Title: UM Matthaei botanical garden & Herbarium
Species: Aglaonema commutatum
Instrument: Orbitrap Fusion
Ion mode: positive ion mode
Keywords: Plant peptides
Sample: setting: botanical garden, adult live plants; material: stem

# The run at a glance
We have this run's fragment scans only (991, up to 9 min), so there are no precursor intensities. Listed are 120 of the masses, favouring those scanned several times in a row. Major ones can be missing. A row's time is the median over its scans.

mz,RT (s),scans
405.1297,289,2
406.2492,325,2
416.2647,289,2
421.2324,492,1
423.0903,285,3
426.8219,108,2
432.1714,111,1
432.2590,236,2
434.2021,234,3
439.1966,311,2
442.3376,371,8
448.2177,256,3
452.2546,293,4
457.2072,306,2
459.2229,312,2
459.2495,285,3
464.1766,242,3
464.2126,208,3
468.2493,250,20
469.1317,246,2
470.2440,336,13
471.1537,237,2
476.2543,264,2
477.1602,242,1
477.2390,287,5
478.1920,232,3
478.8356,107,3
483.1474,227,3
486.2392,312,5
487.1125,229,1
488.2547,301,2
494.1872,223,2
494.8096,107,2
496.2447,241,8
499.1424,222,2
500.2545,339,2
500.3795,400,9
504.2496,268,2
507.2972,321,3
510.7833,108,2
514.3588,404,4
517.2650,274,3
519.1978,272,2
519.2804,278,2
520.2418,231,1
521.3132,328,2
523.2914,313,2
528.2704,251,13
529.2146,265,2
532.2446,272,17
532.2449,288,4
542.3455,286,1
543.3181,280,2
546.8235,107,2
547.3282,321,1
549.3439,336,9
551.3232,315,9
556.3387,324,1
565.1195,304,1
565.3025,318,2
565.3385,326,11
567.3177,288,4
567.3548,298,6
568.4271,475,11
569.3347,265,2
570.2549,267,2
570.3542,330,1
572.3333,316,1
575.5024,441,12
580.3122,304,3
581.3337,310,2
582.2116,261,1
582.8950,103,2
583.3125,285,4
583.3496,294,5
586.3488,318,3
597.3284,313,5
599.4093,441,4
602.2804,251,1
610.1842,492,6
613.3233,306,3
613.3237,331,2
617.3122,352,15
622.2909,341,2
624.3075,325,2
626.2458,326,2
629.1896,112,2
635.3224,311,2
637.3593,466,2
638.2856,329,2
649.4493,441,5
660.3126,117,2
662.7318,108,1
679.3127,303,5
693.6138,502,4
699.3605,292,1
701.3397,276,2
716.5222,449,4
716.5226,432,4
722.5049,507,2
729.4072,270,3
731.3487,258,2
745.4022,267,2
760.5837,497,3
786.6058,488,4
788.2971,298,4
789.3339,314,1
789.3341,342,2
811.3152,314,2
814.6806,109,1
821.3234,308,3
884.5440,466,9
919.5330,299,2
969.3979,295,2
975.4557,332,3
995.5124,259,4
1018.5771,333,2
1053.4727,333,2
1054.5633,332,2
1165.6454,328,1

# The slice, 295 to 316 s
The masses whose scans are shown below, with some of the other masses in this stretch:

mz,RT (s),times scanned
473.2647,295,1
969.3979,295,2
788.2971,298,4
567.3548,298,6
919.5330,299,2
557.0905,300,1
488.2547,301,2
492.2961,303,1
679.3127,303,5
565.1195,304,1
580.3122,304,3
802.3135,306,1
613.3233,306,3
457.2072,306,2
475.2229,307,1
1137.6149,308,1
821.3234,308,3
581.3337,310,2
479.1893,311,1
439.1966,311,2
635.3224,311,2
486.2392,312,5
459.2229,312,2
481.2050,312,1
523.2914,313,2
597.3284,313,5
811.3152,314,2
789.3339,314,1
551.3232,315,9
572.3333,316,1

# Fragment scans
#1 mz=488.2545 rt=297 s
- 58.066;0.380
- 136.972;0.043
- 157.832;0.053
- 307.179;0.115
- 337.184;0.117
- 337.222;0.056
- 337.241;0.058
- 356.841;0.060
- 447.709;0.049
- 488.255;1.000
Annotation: Ranked ion formulas (unconfirmed): C20H44NO8P2+ 0.52. If right, neutral C20H43NO8P2, [M+H]+. Small ions: 58.066 C3H8N+.

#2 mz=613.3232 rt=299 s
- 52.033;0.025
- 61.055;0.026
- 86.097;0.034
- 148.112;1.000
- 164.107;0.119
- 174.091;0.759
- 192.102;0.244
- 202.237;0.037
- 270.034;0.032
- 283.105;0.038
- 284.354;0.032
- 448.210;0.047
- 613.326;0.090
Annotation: Tentative composition C33H41N8O4+.
Peaks:
m/z 148.112 C10H14N+
m/z 164.107 C10H14NO+
m/z 174.091 C11H12NO+
m/z 192.102 C11H14NO2+
m/z 448.210 C23H26N7O3+
m/z 613.326 precursor
Possible structures for C33H40N8O4 [M+H]+ (probability):
0.09 COCCN1CCn2nc(Nc3cc(-c4ccnc(N5CCn6c(cc7c6CC(C)(C)C7)C5=O)c4CO)cn(C)c3=O)cc2C1
0.03 COCCN1CCn2nc(Nc3cc(-c4nccc(N5CCn6c(cc7c6CC(C)(C)C7)C5=O)c4CO)cn(C)c3=O)cc2C1
0.88 not listed

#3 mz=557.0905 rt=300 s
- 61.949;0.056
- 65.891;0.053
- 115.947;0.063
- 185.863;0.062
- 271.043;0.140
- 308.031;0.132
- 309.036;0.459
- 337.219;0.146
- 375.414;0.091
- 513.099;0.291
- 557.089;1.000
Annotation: C24H22NaO14+; most likely C24H22O14 as [M+Na]+. No structure assigned. Likely class: Flavonoids.
Peaks:
m/z 271.043 C9H12NaO8+
m/z 309.036 C15H10NaO6+
m/z 513.099 C23H22NaO12+
m/z 557.089 precursor
Possible structures for C24H22O14 [M+Na]+ (probability):
0.49 UNII-Y21Y84KXUM, O=C(O)CC(=O)OCC1OC(Oc2c(-c3ccc(O)cc3)oc3cc(O)cc(O)c3c2=O)C(O)C(O)C1O
0.13 O=C(O)CC(=O)OC1C(O)C(CO)OC(Oc2c(-c3ccc(O)cc3)oc3cc(O)cc(O)c3c2=O)C1O
0.11 O=C(O)CC(=O)OC1C(CO)OC(Oc2c(-c3ccc(O)cc3)oc3cc(O)cc(O)c3c2=O)C(O)C1O
0.27 not listed

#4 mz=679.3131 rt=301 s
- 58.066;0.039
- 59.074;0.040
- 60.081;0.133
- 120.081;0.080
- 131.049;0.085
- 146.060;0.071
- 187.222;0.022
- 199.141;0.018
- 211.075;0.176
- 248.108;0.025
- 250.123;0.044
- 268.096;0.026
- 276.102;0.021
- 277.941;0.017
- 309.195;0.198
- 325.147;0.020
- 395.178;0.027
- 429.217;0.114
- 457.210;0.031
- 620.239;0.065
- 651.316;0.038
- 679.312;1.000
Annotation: Mass differences fit C3H9N to 620.239. Small ions: 120.081 C8H10N+, 60.081 C3H10N+, 58.066 C3H8N+.

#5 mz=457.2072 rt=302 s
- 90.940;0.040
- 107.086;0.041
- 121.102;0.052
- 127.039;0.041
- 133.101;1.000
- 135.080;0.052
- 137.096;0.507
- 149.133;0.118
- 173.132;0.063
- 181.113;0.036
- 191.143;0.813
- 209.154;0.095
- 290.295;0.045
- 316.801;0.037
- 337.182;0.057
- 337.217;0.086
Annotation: C22H33O10+; most likely C22H32O10 as [M+H]+. No structure assigned. Likely class: Fatty Acyls.
Peaks:
m/z 107.086 C8H11+
m/z 121.102 C9H13+
m/z 127.039 C6H7O3+
m/z 133.101 C10H13+
m/z 135.080 C9H11O+
m/z 137.096 C9H13O+
m/z 149.133 C11H17+
m/z 173.132 C13H17+
m/z 191.143 C13H19O+
m/z 209.154 C13H21O2+
Possible structures for C22H32O10 [M+H]+ (probability):
0.19 CC1=CC(=O)CC(C)(C)C1C=CC(C)OC1OC(COC(=O)CC(=O)O)C(O)C(O)C1O (in silico)
0.81 not listed

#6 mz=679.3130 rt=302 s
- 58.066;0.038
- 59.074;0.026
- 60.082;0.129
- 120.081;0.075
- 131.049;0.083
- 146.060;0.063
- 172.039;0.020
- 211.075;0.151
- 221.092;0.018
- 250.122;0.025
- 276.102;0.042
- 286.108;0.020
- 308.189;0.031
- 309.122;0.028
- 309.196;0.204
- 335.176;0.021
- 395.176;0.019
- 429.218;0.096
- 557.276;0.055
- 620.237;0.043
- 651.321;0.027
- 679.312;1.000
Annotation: Mass differences fit CO to 651.321. Small ions: 120.081 C8H10N+, 60.082 C3H10N+, 58.066 C3H8N+.

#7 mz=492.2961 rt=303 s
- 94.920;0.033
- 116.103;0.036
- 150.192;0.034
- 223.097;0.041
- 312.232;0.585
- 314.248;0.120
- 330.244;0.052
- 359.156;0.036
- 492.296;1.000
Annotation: Tentative composition C27H42NO7+.
Peaks:
m/z 223.097 C12H15O4+
m/z 312.232 C21H30NO+
m/z 314.248 C21H32NO+
m/z 330.244 C21H32NO2+
m/z 492.296 precursor
Possible structures for C27H41NO7 [M+H]+ (probability):
0.19 CC(=O)OCC=CC(=O)NC1CC(C)C(CC=C(C)C=CC2OC(C)(C)CC3(CO3)C2O)OC1C
0.81 not listed

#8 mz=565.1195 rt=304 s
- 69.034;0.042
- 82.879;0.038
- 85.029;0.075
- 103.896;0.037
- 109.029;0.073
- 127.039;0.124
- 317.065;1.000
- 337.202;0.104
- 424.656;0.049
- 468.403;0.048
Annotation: Likely Isorhamnetin 3-(6''-malonylglucoside), COc1cc(-c2oc3cc(O)cc(O)c3c(=O)c2OC2OC(COC(=O)CC(=O)O)C(O)C(O)C2O)ccc1O or a close isomer (C25H24O15, [M+H]+).
Peaks:
m/z 69.034 C4H5O+
m/z 85.029 C4H5O2+
m/z 109.029 C6H5O2+
m/z 127.039 C6H7O3+
m/z 317.065 C16H13O7+
Possible structures for C25H24O15 [M+H]+ (probability):
0.35 Isorhamnetin 3-(6''-malonylglucoside), COc1cc(-c2oc3cc(O)cc(O)c3c(=O)c2OC2OC(COC(=O)CC(=O)O)C(O)C(O)C2O)ccc1O
0.65 not listed

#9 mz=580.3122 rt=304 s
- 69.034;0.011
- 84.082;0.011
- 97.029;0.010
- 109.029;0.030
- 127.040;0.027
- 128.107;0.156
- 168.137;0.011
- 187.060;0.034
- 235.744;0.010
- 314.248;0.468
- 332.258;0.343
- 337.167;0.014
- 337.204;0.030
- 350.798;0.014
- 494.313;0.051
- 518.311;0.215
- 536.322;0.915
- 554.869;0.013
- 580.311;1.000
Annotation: Ranked ion formulas (unconfirmed): C30H46NO10+ 0.78. Under C30H46NO10+: fragment formulas: 536.322 C29H46NO8+, 518.311 C29H44NO7+, 494.313 C27H44NO7+, 332.258 C21H34NO2+, 314.248 C21H32NO+. Mass differences fit CO2 to 536.322.

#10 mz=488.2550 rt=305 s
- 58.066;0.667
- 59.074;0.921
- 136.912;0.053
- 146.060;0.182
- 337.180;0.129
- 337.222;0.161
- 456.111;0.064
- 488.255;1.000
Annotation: Ranked ion formulas (unconfirmed): C20H44NO8P2+ 0.10. Small ions: 58.066 C3H8N+.

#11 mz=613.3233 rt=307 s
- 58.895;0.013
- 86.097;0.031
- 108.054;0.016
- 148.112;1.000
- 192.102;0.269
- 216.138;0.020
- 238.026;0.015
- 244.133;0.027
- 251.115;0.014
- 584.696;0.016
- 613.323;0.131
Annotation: Tentative composition C32H45N4O8+.
Peaks:
m/z 148.112 C10H14N+
m/z 192.102 C11H14NO2+
m/z 613.323 precursor

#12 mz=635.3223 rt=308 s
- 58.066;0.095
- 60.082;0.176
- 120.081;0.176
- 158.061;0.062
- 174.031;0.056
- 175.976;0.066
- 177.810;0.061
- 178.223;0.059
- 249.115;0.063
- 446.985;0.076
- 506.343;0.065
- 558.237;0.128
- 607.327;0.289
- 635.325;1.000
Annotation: Mass differences fit CO to 607.327. Small ions: 120.081 C8H10N+, 60.082 C3H10N+, 58.066 C3H8N+.

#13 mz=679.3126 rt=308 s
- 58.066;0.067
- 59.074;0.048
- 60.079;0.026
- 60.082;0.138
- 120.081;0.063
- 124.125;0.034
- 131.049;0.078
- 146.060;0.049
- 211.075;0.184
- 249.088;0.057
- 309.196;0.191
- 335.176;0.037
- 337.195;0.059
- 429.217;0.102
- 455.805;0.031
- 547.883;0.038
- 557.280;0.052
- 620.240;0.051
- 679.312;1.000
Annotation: Mass differences fit C3H9N to 620.240. Small ions: 120.081 C8H10N+, 58.066 C3H8N+.

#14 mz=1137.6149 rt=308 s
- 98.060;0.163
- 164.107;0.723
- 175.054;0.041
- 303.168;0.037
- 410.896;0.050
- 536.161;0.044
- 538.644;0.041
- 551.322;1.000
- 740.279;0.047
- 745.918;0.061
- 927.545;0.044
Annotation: Tentative composition C54H93N2O23+. This ion alone may not settle the call. Some main peaks are unassigned, so the spectrum may be mixed.

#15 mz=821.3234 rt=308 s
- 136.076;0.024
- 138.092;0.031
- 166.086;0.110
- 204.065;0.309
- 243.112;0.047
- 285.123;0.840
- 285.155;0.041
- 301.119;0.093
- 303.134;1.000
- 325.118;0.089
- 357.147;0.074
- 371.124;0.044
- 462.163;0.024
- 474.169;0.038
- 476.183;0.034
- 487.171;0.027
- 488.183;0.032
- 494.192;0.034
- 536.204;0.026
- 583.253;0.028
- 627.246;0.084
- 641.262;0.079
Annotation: C41H49N4O14+; most likely C41H48N4O14 as [M+H]+. No structure assigned.
Peaks:
m/z 166.086 C9H12NO2+
m/z 204.065 C11H10NO3+
m/z 243.112 C14H15N2O2+
m/z 285.123 C16H17N2O3+
m/z 301.119 C16H17N2O4+
m/z 303.134 C16H19N2O4+
m/z 325.118 C18H17N2O4+
m/z 357.147 C19H21N2O5+
m/z 371.124 C19H19N2O6+
m/z 641.262 C35H37N4O8+
Possible structures (probability):
0.10 COC(=O)C1C(=O)c2c([nH]c(Cc3[nH]c(C=O)c(C)c3CCOC3OC(CO)C(O)C(O)C3O)c2C)C1c1[nH]c(C=C2NC(=O)C(C3CO3)=C2C)c(C)c1CCC(=O)O as [M+H]+ (in silico)
0.04 Ep-PxB-2, COC(=O)C1C(=O)c2c([nH]c(Cc3[nH]c(C=O)c(C)c3CCOC3OC(CO)C(O)C(O)C3O)c2C)C1c1[nH]c(C=C2NC(=O)C(C(O)CO)=C2C)c(C)c1CCC(=O)O as [M+H-H2O]+
0.03 COC(=O)C1C(=O)c2c([nH]c(Cc3[nH]c(C=O)c(C)c3CCOC3OC(CO)C=C(O)C3O)c2C)C1c1[nH]c(C=C2NC(=O)C(C(O)CO)=C2C)c(C)c1CCC(=O)O as [M+H]+ (in silico)
0.83 not listed

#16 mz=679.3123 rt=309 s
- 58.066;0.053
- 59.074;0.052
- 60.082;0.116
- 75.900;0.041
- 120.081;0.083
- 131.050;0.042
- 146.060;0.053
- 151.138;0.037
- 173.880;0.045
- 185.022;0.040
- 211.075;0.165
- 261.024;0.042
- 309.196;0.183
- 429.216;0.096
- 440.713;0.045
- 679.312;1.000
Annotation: Small ions: 120.081 C8H10N+, 60.082 C3H10N+, 58.066 C3H8N+.

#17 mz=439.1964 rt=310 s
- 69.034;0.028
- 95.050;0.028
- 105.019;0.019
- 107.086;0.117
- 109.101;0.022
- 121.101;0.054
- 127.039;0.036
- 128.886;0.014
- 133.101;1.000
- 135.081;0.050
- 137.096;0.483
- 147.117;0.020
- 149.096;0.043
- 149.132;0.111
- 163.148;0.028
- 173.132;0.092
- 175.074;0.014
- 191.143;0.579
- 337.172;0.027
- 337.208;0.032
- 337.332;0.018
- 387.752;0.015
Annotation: Appears at about the same time as scan 5, and the two masses fit one molecule, C22H32O10, as [M+H]+ there and [M+H-H2O]+ here. The ion is then C22H31O9+.
Peaks:
m/z 107.086 C8H11+
m/z 121.101 C9H13+
m/z 133.101 C10H13+
m/z 135.081 C9H11O+
m/z 137.096 C9H13O+
m/z 149.096 C10H13O+
m/z 149.132 C11H17+
m/z 173.132 C13H17+
m/z 191.143 C13H19O+

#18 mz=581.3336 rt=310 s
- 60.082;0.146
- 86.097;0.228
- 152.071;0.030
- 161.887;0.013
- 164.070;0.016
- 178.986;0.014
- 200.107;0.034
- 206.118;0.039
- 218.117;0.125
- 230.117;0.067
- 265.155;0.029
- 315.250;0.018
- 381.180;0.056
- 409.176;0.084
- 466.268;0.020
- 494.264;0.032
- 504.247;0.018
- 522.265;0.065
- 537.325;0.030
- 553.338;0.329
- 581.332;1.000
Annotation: Mass differences fit CO to 553.338. Small ions: 86.097 C5H12N+, 60.082 C3H10N+.

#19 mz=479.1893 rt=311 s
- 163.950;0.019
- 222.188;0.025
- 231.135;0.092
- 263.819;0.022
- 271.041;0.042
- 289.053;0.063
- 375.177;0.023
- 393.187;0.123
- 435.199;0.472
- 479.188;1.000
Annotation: Comes out with scan 5, and the two masses fit one molecule, C22H32O10, as [M+H]+ there and [M+Na]+ here. The ion is then C22H32NaO10+.
Peaks:
m/z 231.135 C13H20NaO2+
m/z 289.053 C9H14NaO9+
m/z 375.177 C19H28NaO6+
m/z 393.187 C19H30NaO7+
m/z 435.199 C21H32NaO8+
m/z 479.188 precursor
Possible structures for C22H32O10 [M+Na]+ (probability):
0.16 CC1=CC(=O)CC(C)(C)C1C=CC(C)OC1OC(COC(=O)CC(=O)O)C(O)C(O)C1O (in silico)
0.84 not listed

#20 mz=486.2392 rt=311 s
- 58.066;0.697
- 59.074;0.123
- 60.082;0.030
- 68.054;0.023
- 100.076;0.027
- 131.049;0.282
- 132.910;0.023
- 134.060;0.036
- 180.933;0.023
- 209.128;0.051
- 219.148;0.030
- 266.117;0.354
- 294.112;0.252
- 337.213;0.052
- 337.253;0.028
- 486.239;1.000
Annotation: Ranked ion formulas (unconfirmed): C29H32N3O4+ 0.43. Small ions: 58.066 C3H8N+.

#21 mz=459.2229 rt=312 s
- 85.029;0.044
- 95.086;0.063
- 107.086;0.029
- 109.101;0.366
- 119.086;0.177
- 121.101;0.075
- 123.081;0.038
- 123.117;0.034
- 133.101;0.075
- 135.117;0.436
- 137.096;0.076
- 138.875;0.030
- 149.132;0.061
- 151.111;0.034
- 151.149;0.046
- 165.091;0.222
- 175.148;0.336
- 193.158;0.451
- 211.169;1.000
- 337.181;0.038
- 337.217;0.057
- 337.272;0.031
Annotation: Tentatively CC1=CC(=O)CC(C)(C)C1CCC(C)OC1OC(COC(=O)CC(=O)O)C(O)C(O)C1O or a related isomer (C22H34O10, [M+H]+).
Peaks:
m/z 85.029 C4H5O2+
m/z 95.086 C7H11+
m/z 109.101 C8H13+
m/z 119.086 C9H11+
m/z 121.101 C9H13+
m/z 133.101 C10H13+
m/z 135.117 C10H15+
m/z 137.096 C9H13O+
m/z 149.132 C11H17+
m/z 151.149 C11H19+
m/z 165.091 C10H13O2+
m/z 175.148 C13H19+
m/z 193.158 C13H21O+
m/z 211.169 C13H23O2+

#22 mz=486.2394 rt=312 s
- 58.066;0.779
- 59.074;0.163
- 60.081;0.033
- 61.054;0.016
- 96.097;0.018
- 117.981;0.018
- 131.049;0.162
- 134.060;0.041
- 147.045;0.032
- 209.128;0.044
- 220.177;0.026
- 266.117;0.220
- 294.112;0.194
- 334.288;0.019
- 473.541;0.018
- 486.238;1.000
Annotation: Ranked ion formulas (unconfirmed): C29H32N3O4+ 0.14. Small ions: 58.066 C3H8N+.

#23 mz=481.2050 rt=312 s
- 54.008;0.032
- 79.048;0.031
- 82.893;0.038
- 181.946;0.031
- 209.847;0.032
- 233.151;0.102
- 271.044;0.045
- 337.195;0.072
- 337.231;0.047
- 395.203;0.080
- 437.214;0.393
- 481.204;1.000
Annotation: Appears at about the same time as scan 21, and together they fit one molecule, C22H34O10, as [M+H]+ there and [M+Na]+ here. The ion is then C22H34NaO10+.
Peaks:
m/z 233.151 C13H22NaO2+
m/z 395.203 C19H32NaO7+
m/z 437.214 C21H34NaO8+
m/z 481.204 precursor
Possible structures for C22H34O10 [M+Na]+ (probability):
0.29 CC1=CC(=O)CC(C)(C)C1CCC(C)OC1OC(COC(=O)CC(=O)O)C(O)C(O)C1O
0.71 not listed

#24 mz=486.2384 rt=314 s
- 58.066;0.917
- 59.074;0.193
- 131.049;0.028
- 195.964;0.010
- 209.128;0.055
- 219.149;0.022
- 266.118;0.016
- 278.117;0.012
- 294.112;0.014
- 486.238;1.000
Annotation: Ranked ion formulas (unconfirmed): C29H32N3O4+ 0.29. Small ions: 58.066 C3H8N+.

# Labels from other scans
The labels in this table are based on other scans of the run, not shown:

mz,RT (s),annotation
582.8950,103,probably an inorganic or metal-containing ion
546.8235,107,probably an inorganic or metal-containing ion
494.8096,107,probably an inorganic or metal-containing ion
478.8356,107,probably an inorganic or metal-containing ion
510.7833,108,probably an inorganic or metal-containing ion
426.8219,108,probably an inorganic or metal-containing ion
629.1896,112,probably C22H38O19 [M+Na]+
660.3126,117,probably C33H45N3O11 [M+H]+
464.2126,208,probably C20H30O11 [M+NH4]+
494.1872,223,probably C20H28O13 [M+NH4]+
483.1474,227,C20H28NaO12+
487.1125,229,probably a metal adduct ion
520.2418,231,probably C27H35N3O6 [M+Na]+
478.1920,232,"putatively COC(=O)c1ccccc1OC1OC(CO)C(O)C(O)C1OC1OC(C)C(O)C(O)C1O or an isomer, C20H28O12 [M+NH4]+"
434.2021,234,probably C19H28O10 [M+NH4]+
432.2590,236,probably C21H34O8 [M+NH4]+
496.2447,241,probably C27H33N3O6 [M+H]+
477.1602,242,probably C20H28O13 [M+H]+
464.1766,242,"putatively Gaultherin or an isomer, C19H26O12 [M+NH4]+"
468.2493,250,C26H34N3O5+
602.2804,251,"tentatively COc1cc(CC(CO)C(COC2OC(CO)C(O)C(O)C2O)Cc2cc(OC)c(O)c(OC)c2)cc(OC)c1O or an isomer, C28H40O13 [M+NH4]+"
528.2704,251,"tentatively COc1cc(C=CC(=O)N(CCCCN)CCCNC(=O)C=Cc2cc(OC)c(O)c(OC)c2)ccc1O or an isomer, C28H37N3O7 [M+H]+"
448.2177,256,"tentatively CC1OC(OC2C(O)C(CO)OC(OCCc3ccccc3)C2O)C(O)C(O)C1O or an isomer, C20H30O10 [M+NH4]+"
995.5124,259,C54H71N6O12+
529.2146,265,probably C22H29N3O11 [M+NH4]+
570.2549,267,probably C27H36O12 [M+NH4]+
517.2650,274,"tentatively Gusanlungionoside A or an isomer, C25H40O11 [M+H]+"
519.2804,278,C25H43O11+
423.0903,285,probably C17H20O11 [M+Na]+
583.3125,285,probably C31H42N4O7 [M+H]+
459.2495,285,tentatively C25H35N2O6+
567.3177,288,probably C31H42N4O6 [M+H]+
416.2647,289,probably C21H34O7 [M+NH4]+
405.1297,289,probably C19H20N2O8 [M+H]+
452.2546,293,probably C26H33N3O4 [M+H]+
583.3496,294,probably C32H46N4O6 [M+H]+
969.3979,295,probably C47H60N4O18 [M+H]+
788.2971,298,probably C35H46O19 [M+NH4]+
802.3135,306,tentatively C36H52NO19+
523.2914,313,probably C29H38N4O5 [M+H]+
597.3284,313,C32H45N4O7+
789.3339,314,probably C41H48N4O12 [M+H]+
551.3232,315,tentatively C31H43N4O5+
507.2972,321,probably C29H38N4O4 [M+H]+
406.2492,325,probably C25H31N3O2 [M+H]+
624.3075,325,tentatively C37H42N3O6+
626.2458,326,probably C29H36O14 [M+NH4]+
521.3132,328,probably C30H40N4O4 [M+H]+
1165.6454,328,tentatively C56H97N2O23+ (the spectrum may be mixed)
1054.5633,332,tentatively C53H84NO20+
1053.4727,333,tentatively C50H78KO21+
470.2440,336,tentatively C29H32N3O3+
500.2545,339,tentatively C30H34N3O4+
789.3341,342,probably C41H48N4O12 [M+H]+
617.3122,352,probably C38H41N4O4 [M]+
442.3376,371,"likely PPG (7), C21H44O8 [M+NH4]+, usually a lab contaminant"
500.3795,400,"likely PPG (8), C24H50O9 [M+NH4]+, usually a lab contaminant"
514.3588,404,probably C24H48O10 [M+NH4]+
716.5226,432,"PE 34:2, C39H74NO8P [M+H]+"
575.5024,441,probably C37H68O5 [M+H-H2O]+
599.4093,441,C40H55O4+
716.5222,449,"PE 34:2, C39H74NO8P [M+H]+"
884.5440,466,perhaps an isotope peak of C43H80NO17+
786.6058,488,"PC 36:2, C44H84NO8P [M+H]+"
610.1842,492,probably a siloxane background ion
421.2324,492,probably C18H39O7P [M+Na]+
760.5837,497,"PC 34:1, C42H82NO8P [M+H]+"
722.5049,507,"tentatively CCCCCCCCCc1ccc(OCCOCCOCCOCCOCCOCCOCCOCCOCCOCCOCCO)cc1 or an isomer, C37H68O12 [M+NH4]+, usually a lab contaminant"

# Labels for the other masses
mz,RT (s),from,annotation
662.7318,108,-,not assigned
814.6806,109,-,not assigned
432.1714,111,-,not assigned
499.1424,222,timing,probably [M+Na]+ of the molecule that gives 494.1872 (C20H28O13)
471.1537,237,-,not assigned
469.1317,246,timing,probably [M+Na]+ of the molecule that gives 464.1766 (putatively Gaultherin or an isomer)
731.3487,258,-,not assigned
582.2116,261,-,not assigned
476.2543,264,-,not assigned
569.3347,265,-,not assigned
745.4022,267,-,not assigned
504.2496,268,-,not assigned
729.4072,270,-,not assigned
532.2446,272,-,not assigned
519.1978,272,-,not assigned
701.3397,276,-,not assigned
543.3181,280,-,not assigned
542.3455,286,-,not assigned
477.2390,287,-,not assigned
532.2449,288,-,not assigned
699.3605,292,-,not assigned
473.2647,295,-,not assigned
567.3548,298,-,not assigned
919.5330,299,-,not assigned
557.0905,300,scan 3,probably C24H22O14 [M+Na]+
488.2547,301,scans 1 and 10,not assigned
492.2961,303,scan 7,tentatively C27H42NO7+
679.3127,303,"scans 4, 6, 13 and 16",not assigned
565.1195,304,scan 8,"likely Isorhamnetin 3-(6''-malonylglucoside) or an isomer, C25H24O15 [M+H]+"
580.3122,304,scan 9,not assigned
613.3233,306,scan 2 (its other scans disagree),tentatively C33H41N8O4+
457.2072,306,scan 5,probably C22H32O10 [M+H]+
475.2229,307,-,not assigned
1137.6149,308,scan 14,tentatively C54H93N2O23+ (the spectrum may be mixed)
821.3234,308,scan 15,probably C41H48N4O14 [M+H]+
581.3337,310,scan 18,not assigned
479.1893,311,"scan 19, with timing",probably [M+Na]+ of the molecule that gives 457.2072 (C22H32O10)
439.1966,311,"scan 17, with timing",probably [M+H-H2O]+ of the molecule that gives 457.2072 (C22H32O10)
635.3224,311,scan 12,not assigned
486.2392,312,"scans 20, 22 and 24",not assigned
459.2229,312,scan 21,"tentatively CC1=CC(=O)CC(C)(C)C1CCC(C)OC1OC(COC(=O)CC(=O)O)C(O)C(O)C1O or an isomer, C22H34O10 [M+H]+"
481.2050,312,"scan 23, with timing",probably [M+Na]+ of the molecule that gives 459.2229 (C22H34O10)
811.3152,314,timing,probably [M+Na]+ of the molecule that gives 789.3339 (C41H48N4O12)
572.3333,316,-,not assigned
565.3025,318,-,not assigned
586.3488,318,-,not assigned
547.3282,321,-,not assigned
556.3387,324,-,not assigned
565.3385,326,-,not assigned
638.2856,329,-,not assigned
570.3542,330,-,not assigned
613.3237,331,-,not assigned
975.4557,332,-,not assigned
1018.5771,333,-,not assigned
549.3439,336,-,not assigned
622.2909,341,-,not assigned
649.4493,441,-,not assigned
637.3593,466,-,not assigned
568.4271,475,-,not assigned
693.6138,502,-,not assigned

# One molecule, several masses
- At 223 s, 2 masses probably come from one molecule, C20H28O13: 494.1872 [M+NH4]+ and 499.1424 [M+Na]+.
- At 242 s, 2 masses probably come from one molecule, putatively Gaultherin or an isomer (C19H26O12): 464.1766 [M+NH4]+ and 469.1317 [M+Na]+.
- At 306 s, 3 masses probably come from one molecule, C22H32O10: 457.2072 [M+H]+, 479.1893 [M+Na]+ and 439.1966 [M+H-H2O]+.
- At 312 s, 2 masses probably come from one molecule, tentatively CC1=CC(=O)CC(C)(C)C1CCC(C)OC1OC(COC(=O)CC(=O)O)C(O)C(O)C1O or an isomer (C22H34O10): 459.2229 [M+H]+ and 481.2050 [M+Na]+.
- At 314 s, 2 masses probably come from one molecule, C41H48N4O12: 789.3339 [M+H]+ and 811.3152 [M+Na]+.